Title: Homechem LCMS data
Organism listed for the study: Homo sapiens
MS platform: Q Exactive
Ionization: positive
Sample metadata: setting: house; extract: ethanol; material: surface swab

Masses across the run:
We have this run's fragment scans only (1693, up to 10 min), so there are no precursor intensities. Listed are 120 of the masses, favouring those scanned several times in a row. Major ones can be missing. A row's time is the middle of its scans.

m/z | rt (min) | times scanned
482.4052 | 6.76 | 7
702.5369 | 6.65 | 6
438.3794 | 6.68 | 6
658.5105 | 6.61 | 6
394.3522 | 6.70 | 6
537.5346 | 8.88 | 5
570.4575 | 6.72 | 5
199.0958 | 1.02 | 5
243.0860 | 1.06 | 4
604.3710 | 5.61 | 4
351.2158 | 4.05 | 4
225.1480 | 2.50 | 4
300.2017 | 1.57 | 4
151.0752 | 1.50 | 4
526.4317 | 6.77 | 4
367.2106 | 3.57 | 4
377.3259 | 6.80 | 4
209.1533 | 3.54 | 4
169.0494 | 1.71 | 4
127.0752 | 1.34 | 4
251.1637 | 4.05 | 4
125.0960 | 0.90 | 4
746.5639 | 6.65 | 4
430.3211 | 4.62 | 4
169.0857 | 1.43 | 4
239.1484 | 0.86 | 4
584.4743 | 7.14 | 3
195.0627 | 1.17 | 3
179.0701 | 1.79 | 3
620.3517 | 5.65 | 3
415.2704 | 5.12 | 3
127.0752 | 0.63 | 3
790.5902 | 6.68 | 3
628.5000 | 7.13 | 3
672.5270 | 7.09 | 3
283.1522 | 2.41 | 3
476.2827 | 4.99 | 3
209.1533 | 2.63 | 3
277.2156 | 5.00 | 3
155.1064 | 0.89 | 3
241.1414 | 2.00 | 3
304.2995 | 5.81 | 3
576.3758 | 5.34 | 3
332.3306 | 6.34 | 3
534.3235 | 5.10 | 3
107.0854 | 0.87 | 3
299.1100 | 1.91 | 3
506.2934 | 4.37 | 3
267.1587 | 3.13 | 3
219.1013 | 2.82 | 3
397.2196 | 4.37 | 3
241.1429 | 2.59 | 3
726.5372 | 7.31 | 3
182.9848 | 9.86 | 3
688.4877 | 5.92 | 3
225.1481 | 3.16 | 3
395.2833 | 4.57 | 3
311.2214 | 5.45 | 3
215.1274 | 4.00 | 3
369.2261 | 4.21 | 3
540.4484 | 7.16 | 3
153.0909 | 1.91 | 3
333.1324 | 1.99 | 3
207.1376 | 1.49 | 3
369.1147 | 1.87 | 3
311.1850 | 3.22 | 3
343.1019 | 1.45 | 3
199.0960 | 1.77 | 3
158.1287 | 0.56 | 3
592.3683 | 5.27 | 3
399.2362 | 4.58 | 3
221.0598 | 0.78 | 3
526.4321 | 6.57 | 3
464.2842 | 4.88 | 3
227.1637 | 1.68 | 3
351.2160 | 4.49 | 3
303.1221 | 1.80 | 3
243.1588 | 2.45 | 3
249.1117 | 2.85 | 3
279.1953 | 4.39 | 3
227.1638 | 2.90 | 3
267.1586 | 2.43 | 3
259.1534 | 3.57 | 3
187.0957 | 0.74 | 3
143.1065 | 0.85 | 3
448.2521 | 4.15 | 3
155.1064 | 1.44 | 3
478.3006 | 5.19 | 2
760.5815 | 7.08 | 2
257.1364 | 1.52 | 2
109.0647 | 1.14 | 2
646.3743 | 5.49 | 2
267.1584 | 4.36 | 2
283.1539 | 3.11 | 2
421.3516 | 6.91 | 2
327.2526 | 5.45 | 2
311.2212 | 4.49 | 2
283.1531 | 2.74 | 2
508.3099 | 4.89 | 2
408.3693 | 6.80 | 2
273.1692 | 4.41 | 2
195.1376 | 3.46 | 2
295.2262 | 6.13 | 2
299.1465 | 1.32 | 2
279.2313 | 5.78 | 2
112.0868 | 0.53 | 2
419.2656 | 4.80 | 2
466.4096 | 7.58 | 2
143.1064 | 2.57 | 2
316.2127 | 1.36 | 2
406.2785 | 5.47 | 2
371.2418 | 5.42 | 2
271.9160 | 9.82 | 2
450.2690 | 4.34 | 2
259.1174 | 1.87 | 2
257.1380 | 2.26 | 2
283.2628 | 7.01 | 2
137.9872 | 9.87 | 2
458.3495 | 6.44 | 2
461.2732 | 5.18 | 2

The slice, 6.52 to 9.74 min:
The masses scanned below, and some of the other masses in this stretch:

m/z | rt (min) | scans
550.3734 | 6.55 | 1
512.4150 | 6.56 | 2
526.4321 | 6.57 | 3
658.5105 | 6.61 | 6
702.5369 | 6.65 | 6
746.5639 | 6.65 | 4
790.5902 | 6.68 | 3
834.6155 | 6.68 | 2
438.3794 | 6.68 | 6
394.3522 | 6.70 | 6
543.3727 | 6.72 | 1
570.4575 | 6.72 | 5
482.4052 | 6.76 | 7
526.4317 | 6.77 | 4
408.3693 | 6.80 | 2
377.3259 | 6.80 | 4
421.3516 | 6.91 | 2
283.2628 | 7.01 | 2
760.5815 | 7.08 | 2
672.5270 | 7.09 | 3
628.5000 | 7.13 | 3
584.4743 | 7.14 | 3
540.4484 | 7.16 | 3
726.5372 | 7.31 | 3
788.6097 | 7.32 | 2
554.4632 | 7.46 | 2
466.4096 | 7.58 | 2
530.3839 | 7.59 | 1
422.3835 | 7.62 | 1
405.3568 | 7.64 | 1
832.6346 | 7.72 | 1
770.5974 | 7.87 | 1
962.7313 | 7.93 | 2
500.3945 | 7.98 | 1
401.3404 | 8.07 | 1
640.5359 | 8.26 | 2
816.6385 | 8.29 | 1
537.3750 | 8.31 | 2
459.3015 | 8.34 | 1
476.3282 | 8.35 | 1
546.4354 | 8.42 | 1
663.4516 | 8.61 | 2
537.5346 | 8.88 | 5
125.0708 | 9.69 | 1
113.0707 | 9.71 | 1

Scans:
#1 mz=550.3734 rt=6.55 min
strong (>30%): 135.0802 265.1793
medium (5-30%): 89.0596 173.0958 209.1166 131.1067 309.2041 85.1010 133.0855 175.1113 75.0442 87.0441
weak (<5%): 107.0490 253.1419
[M+NH4]+ of C31H48O7; best candidate, uncertain: CCCCOCCOCC(O)COc1ccc(C(C)(C)c2ccc(OCC(O)COCCCC)cc2)cc1. Class: Benzene and substituted derivatives.
Assigned peaks: 265.1793 = C16H25O3+; 209.1166 = C12H17O3+; 175.1113 = C12H15O+; 173.0958 = C12H13O+; 131.1067 = C7H15O2+; 107.0490 = C7H7O+; 87.0441 = C4H7O2+; 85.1010 = C6H13+; 75.0442 = C3H7O2+
Ranked candidates for C31H48O7 [M+NH4]+: CCCCOCCOCC(O)COc1ccc(C(C)(C)c2ccc(OCC(O)COCCCC)cc2)cc1: 0.63; CC(C)COCCOCC(O)COc1ccc(C(C)(C)c2ccc(OCC(O)COCC(C)C)cc2)cc1 (in silico): 0.03; not listed: 0.34

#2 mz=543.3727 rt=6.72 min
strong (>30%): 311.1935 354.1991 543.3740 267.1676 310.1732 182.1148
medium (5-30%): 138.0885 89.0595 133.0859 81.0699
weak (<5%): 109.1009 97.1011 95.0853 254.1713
By mass alone: 133.0859 C6H13O3+, 89.0595 C4H9O2+, 81.0699 C6H9+. Formula: undetermined. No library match.

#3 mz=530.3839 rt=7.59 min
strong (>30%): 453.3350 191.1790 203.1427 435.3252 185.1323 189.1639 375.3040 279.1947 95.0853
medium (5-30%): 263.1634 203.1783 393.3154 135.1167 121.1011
Ion C32H52NO5+, likely [M+NH4]+ of C32H48O5; structure open.
Assigned peaks: 453.3350 = C30H45O3+ (C2H7NO2 lost); 435.3252 = C30H43O2+; 393.3154 = C28H41O+; 279.1947 = C17H27O3+; 263.1634 = C16H23O3+; 203.1783 = C15H23+; 203.1427 = C14H19O+; 191.1790 = C14H23+; 189.1639 = C14H21+; 185.1323 = C14H17+; 135.1167 = C10H15+; 121.1011 = C9H13+; 95.0853 = C7H11+

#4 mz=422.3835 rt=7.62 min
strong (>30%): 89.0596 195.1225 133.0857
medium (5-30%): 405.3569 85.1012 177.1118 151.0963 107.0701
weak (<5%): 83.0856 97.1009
[M+NH4]+ of C23H48O5; a weak lead is 2-[2-[2-(2-pentadecoxyethoxy)ethoxy]ethoxy]ethanol, CCCCCCCCCCCCCCCOCCOCCOCCOCCO or something close to it. Class: Organooxygen compounds.
Assigned peaks: 405.3569 = C23H49O5+ (NH3 lost); 195.1225 = C8H19O5+; 151.0963 = C6H15O4+; 107.0701 = C4H11O3+; 85.1012 = C6H13+

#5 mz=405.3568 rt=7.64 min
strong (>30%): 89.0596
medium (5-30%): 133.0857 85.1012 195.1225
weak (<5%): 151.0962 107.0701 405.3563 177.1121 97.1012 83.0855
Appears at about the same time as scan 4, and together they fit one molecule, C23H48O5, as [M+NH4]+ there and [M+H]+ here. The ion is then C23H49O5+.
Assigned peaks: 405.3563 = C23H49O5+ (precursor); 195.1225 = C8H19O5+; 151.0962 = C6H15O4+; 107.0701 = C4H11O3+; 85.1012 = C6H13+

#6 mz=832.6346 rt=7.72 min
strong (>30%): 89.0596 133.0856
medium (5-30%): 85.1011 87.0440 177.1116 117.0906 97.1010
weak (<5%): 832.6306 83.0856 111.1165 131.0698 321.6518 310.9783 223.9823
Ion C42H90NO14+, likely [M+NH4]+ of C42H86O14; structure open. Class: Organooxygen compounds.
Assigned peaks: 832.6306 = C42H90NO14+ (precursor); 177.1116 = C8H17O4+; 133.0856 = C6H13O3+; 117.0906 = C6H13O2+; 97.1010 = C7H13+; 89.0596 = C4H9O2+; 87.0440 = C4H7O2+; 85.1011 = C6H13+; 83.0856 = C6H11+

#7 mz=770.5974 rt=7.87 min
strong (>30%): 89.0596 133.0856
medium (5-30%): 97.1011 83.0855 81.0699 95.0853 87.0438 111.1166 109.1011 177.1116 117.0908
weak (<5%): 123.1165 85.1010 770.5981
Ion C40H84NO12+, likely [M+NH4]+ of C40H80O12; structure open.
Assigned peaks: 770.5981 = C40H84NO12+ (precursor); 177.1116 = C8H17O4+; 133.0856 = C6H13O3+; 123.1165 = C9H15+; 117.0908 = C6H13O2+; 111.1166 = C8H15+; 109.1011 = C8H13+; 97.1011 = C7H13+; 95.0853 = C7H11+; 89.0596 = C4H9O2+; 87.0438 = C4H7O2+; 83.0855 = C6H11+; 81.0699 = C6H9+
Ranked candidates for C40H80O12 [M+NH4]+: CCCCCCCCC=CCCCCCCCCOCCOCCOCCOCCOCCOCCOCCOCCOCCOCCOCCO (in silico): 0.20; not listed: 0.80

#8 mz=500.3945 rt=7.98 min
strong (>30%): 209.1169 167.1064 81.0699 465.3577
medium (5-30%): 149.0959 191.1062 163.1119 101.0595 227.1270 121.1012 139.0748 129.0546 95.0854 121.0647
Ion C28H54NO6+, likely [M+NH4]+ of C28H50O6; structure open.
Assigned peaks: 465.3577 = C28H49O5+ (H2O + NH3 lost); 227.1270 = C12H19O4+; 209.1169 = C12H17O3+; 191.1062 = C12H15O2+; 167.1064 = C10H15O2+; 163.1119 = C11H15O+; 149.0959 = C10H13O+; 139.0748 = C8H11O2+; 129.0546 = C6H9O3+; 121.1012 = C9H13+; 121.0647 = C8H9O+; 101.0595 = C5H9O2+; 95.0854 = C7H11+; 81.0699 = C6H9+

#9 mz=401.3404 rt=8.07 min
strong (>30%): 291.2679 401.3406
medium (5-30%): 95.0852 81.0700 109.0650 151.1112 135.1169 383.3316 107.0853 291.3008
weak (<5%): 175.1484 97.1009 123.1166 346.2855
The ion is C27H45O2+.
Assigned peaks: 401.3406 = C27H45O2+ (precursor); 291.2679 = C20H35O+; 175.1484 = C13H19+; 151.1112 = C10H15O+; 135.1169 = C10H15+; 109.0650 = C7H9O+; 107.0853 = C8H11+; 97.1009 = C7H13+; 95.0852 = C7H11+; 81.0700 = C6H9+

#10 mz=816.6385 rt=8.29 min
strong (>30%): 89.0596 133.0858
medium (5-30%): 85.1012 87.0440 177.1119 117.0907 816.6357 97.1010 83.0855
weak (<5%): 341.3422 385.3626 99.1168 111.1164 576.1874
Ion C42H90NO13+, likely [M+NH4]+ of C42H86O13; structure open. Class: Organooxygen compounds.
Assigned peaks: 816.6357 = C42H90NO13+ (precursor); 177.1119 = C8H17O4+; 133.0858 = C6H13O3+; 117.0907 = C6H13O2+; 97.1010 = C7H13+; 89.0596 = C4H9O2+; 87.0440 = C4H7O2+; 85.1012 = C6H13+; 83.0855 = C6H11+

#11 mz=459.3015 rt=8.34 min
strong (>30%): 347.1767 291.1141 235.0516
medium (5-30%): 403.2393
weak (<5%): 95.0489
Ion C28H44O3P+, likely [M+H]+ of C28H43O3P; structure open. Class: Benzene and substituted derivatives.
Assigned peaks: 403.2393 = C24H36O3P+ (C4H8 lost); 347.1767 = C20H28O3P+; 291.1141 = C16H20O3P+; 235.0516 = C12H12O3P+
Ranked candidates for C28H43O3P [M+H]+: bis(2,4-ditert-butylphenyl) hydrogen phosphite, CC(C)(C)c1ccc(OP(O)Oc2ccc(C(C)(C)C)cc2C(C)(C)C)c(C(C)(C)C)c1: 0.49; bis(3,5-ditert-butylphenyl) hydrogen phosphite, CC(C)(C)c1cc(OP(O)Oc2cc(C(C)(C)C)cc(C(C)(C)C)c2)cc(C(C)(C)C)c1: 0.03; bis(3,4-ditert-butylphenyl) hydrogen phosphite, CC(C)(C)c1ccc(OP(O)Oc2ccc(C(C)(C)C)c(C(C)(C)C)c2)cc1C(C)(C)C: 0.03; not listed: 0.45

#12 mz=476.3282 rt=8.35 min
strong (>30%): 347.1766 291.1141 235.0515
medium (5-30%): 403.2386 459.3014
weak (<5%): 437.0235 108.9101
Appears at about the same time as scan 11, and the two masses fit one molecule, C28H43O3P, as [M+H]+ there and [M+NH4]+ here. [M+NH4]+ of C28H43O3P; best candidate, uncertain: bis(2,4-ditert-butylphenyl) hydrogen phosphite, CC(C)(C)c1ccc(OP(O)Oc2ccc(C(C)(C)C)cc2C(C)(C)C)c(C(C)(C)C)c1. Class: Benzene and substituted derivatives.
Assigned peaks: 459.3014 = C28H44O3P+ (NH3 lost); 403.2386 = C24H36O3P+ (C4H11N lost); 347.1766 = C20H28O3P+; 291.1141 = C16H20O3P+; 235.0515 = C12H12O3P+
Ranked candidates for C28H43O3P [M+NH4]+: bis(2,4-ditert-butylphenyl) hydrogen phosphite, CC(C)(C)c1ccc(OP(O)Oc2ccc(C(C)(C)C)cc2C(C)(C)C)c(C(C)(C)C)c1: 0.57; not listed: 0.43

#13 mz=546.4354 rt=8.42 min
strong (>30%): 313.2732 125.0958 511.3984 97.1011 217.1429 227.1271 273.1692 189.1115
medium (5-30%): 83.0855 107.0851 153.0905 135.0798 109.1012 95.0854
The ion is C30H60NO7+.
Assigned peaks: 511.3984 = C30H55O6+ (H2O + NH3 lost); 313.2732 = C19H37O3+; 273.1692 = C14H25O5+; 227.1271 = C12H19O4+; 217.1429 = C11H21O4+; 189.1115 = C9H17O4+; 153.0905 = C9H13O2+; 109.1012 = C8H13+; 107.0851 = C8H11+; 97.1011 = C7H13+; 95.0854 = C7H11+; 83.0855 = C6H11+

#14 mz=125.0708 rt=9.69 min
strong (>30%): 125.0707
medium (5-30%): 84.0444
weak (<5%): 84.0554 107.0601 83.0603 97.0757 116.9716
The ion is C6H9N2O+.
Assigned peaks: 125.0707 = C6H9N2O+ (precursor); 107.0601 = C6H7N2+ (H2O lost); 97.0757 = C5H9N2+ (CO lost); 84.0444 = C4H6NO+ (C2H3N lost); 83.0603 = C4H7N2+ (C2H2O lost)

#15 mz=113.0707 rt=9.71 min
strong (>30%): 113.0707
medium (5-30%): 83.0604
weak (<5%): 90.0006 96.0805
Ion C5H9N2O+, likely [M+H]+ of C5H8N2O; structure open.
Assigned peaks: 113.0707 = C5H9N2O+ (precursor); 83.0604 = C4H7N2+ (CH2O lost)

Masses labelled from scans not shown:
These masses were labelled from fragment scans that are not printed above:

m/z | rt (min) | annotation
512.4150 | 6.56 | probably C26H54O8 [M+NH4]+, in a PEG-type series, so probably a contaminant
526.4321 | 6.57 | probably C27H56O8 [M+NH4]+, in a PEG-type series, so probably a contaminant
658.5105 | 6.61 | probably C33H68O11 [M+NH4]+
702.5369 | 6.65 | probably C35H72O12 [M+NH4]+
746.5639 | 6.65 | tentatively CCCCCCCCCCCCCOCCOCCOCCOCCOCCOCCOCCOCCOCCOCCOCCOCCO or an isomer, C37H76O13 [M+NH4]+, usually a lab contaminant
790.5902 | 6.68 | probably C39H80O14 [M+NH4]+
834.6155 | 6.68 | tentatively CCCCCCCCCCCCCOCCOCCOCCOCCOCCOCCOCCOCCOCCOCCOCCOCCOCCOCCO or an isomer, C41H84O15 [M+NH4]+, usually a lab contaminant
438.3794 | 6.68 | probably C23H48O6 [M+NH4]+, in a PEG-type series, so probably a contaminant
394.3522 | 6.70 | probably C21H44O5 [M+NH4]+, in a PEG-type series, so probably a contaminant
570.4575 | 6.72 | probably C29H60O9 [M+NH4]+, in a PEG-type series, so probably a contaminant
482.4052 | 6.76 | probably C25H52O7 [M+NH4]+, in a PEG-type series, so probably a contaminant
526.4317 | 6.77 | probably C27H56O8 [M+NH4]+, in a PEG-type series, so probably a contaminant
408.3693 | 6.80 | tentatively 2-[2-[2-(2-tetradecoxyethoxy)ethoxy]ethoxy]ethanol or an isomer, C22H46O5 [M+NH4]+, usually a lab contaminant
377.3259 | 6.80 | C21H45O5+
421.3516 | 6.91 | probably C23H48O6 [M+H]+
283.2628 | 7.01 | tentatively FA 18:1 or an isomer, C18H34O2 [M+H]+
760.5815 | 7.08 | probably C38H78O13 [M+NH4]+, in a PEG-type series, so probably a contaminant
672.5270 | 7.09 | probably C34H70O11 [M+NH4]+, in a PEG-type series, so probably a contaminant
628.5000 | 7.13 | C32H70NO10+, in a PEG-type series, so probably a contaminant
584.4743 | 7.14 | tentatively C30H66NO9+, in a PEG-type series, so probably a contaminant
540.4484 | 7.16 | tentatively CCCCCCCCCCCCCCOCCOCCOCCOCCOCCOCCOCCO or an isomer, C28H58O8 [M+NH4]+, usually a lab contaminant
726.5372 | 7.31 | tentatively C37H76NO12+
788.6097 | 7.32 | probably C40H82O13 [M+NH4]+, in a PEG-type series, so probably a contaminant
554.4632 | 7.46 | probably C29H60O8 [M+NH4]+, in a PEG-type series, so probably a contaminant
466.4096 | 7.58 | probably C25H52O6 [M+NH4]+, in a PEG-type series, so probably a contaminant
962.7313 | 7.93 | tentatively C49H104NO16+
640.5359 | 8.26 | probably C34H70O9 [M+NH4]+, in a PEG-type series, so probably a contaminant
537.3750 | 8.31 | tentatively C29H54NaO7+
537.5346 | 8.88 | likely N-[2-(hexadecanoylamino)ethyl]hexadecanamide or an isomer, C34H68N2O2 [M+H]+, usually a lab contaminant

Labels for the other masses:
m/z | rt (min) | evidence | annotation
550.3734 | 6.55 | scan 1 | tentatively CCCCOCCOCC(O)COc1ccc(C(C)(C)c2ccc(OCC(O)COCCCC)cc2)cc1, C31H48O7 [M+NH4]+, usually a lab contaminant
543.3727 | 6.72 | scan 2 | no label
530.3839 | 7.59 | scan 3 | probably C32H48O5 [M+NH4]+
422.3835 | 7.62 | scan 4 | tentatively 2-[2-[2-(2-pentadecoxyethoxy)ethoxy]ethoxy]ethanol or an isomer, C23H48O5 [M+NH4]+, usually a lab contaminant
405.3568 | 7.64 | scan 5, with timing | probably [M+H]+ of the molecule that gives 422.3835 (C23H48O5), usually a lab contaminant
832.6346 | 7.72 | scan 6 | probably C42H86O14 [M+NH4]+
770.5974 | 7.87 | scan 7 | probably C40H80O12 [M+NH4]+, in a PEG-type series, so probably a contaminant
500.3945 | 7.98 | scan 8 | probably C28H50O6 [M+NH4]+
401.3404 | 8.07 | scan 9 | C27H45O2+
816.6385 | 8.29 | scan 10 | probably C42H86O13 [M+NH4]+, in a PEG-type series, so probably a contaminant
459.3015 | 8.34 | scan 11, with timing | probably [M+H]+ of the molecule that gives 476.3282 (C28H43O3P), usually a lab contaminant
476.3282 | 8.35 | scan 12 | tentatively bis(2,4-ditert-butylphenyl) hydrogen phosphite, C28H43O3P [M+NH4]+, usually a lab contaminant
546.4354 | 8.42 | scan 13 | C30H60NO7+
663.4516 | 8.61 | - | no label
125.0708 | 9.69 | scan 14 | C6H9N2O+
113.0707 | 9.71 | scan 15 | probably C5H8N2O [M+H]+

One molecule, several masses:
- At 7.62 min, 2 masses probably come from one molecule, tentatively 2-[2-[2-(2-pentadecoxyethoxy)ethoxy]ethoxy]ethanol or an isomer (C23H48O5), usually a lab contaminant: 422.3835 [M+NH4]+ and 405.3568 [M+H]+.
- At 8.35 min, 2 masses probably come from one molecule, tentatively bis(2,4-ditert-butylphenyl) hydrogen phosphite (C28H43O3P), usually a lab contaminant: 476.3282 [M+NH4]+ and 459.3015 [M+H]+.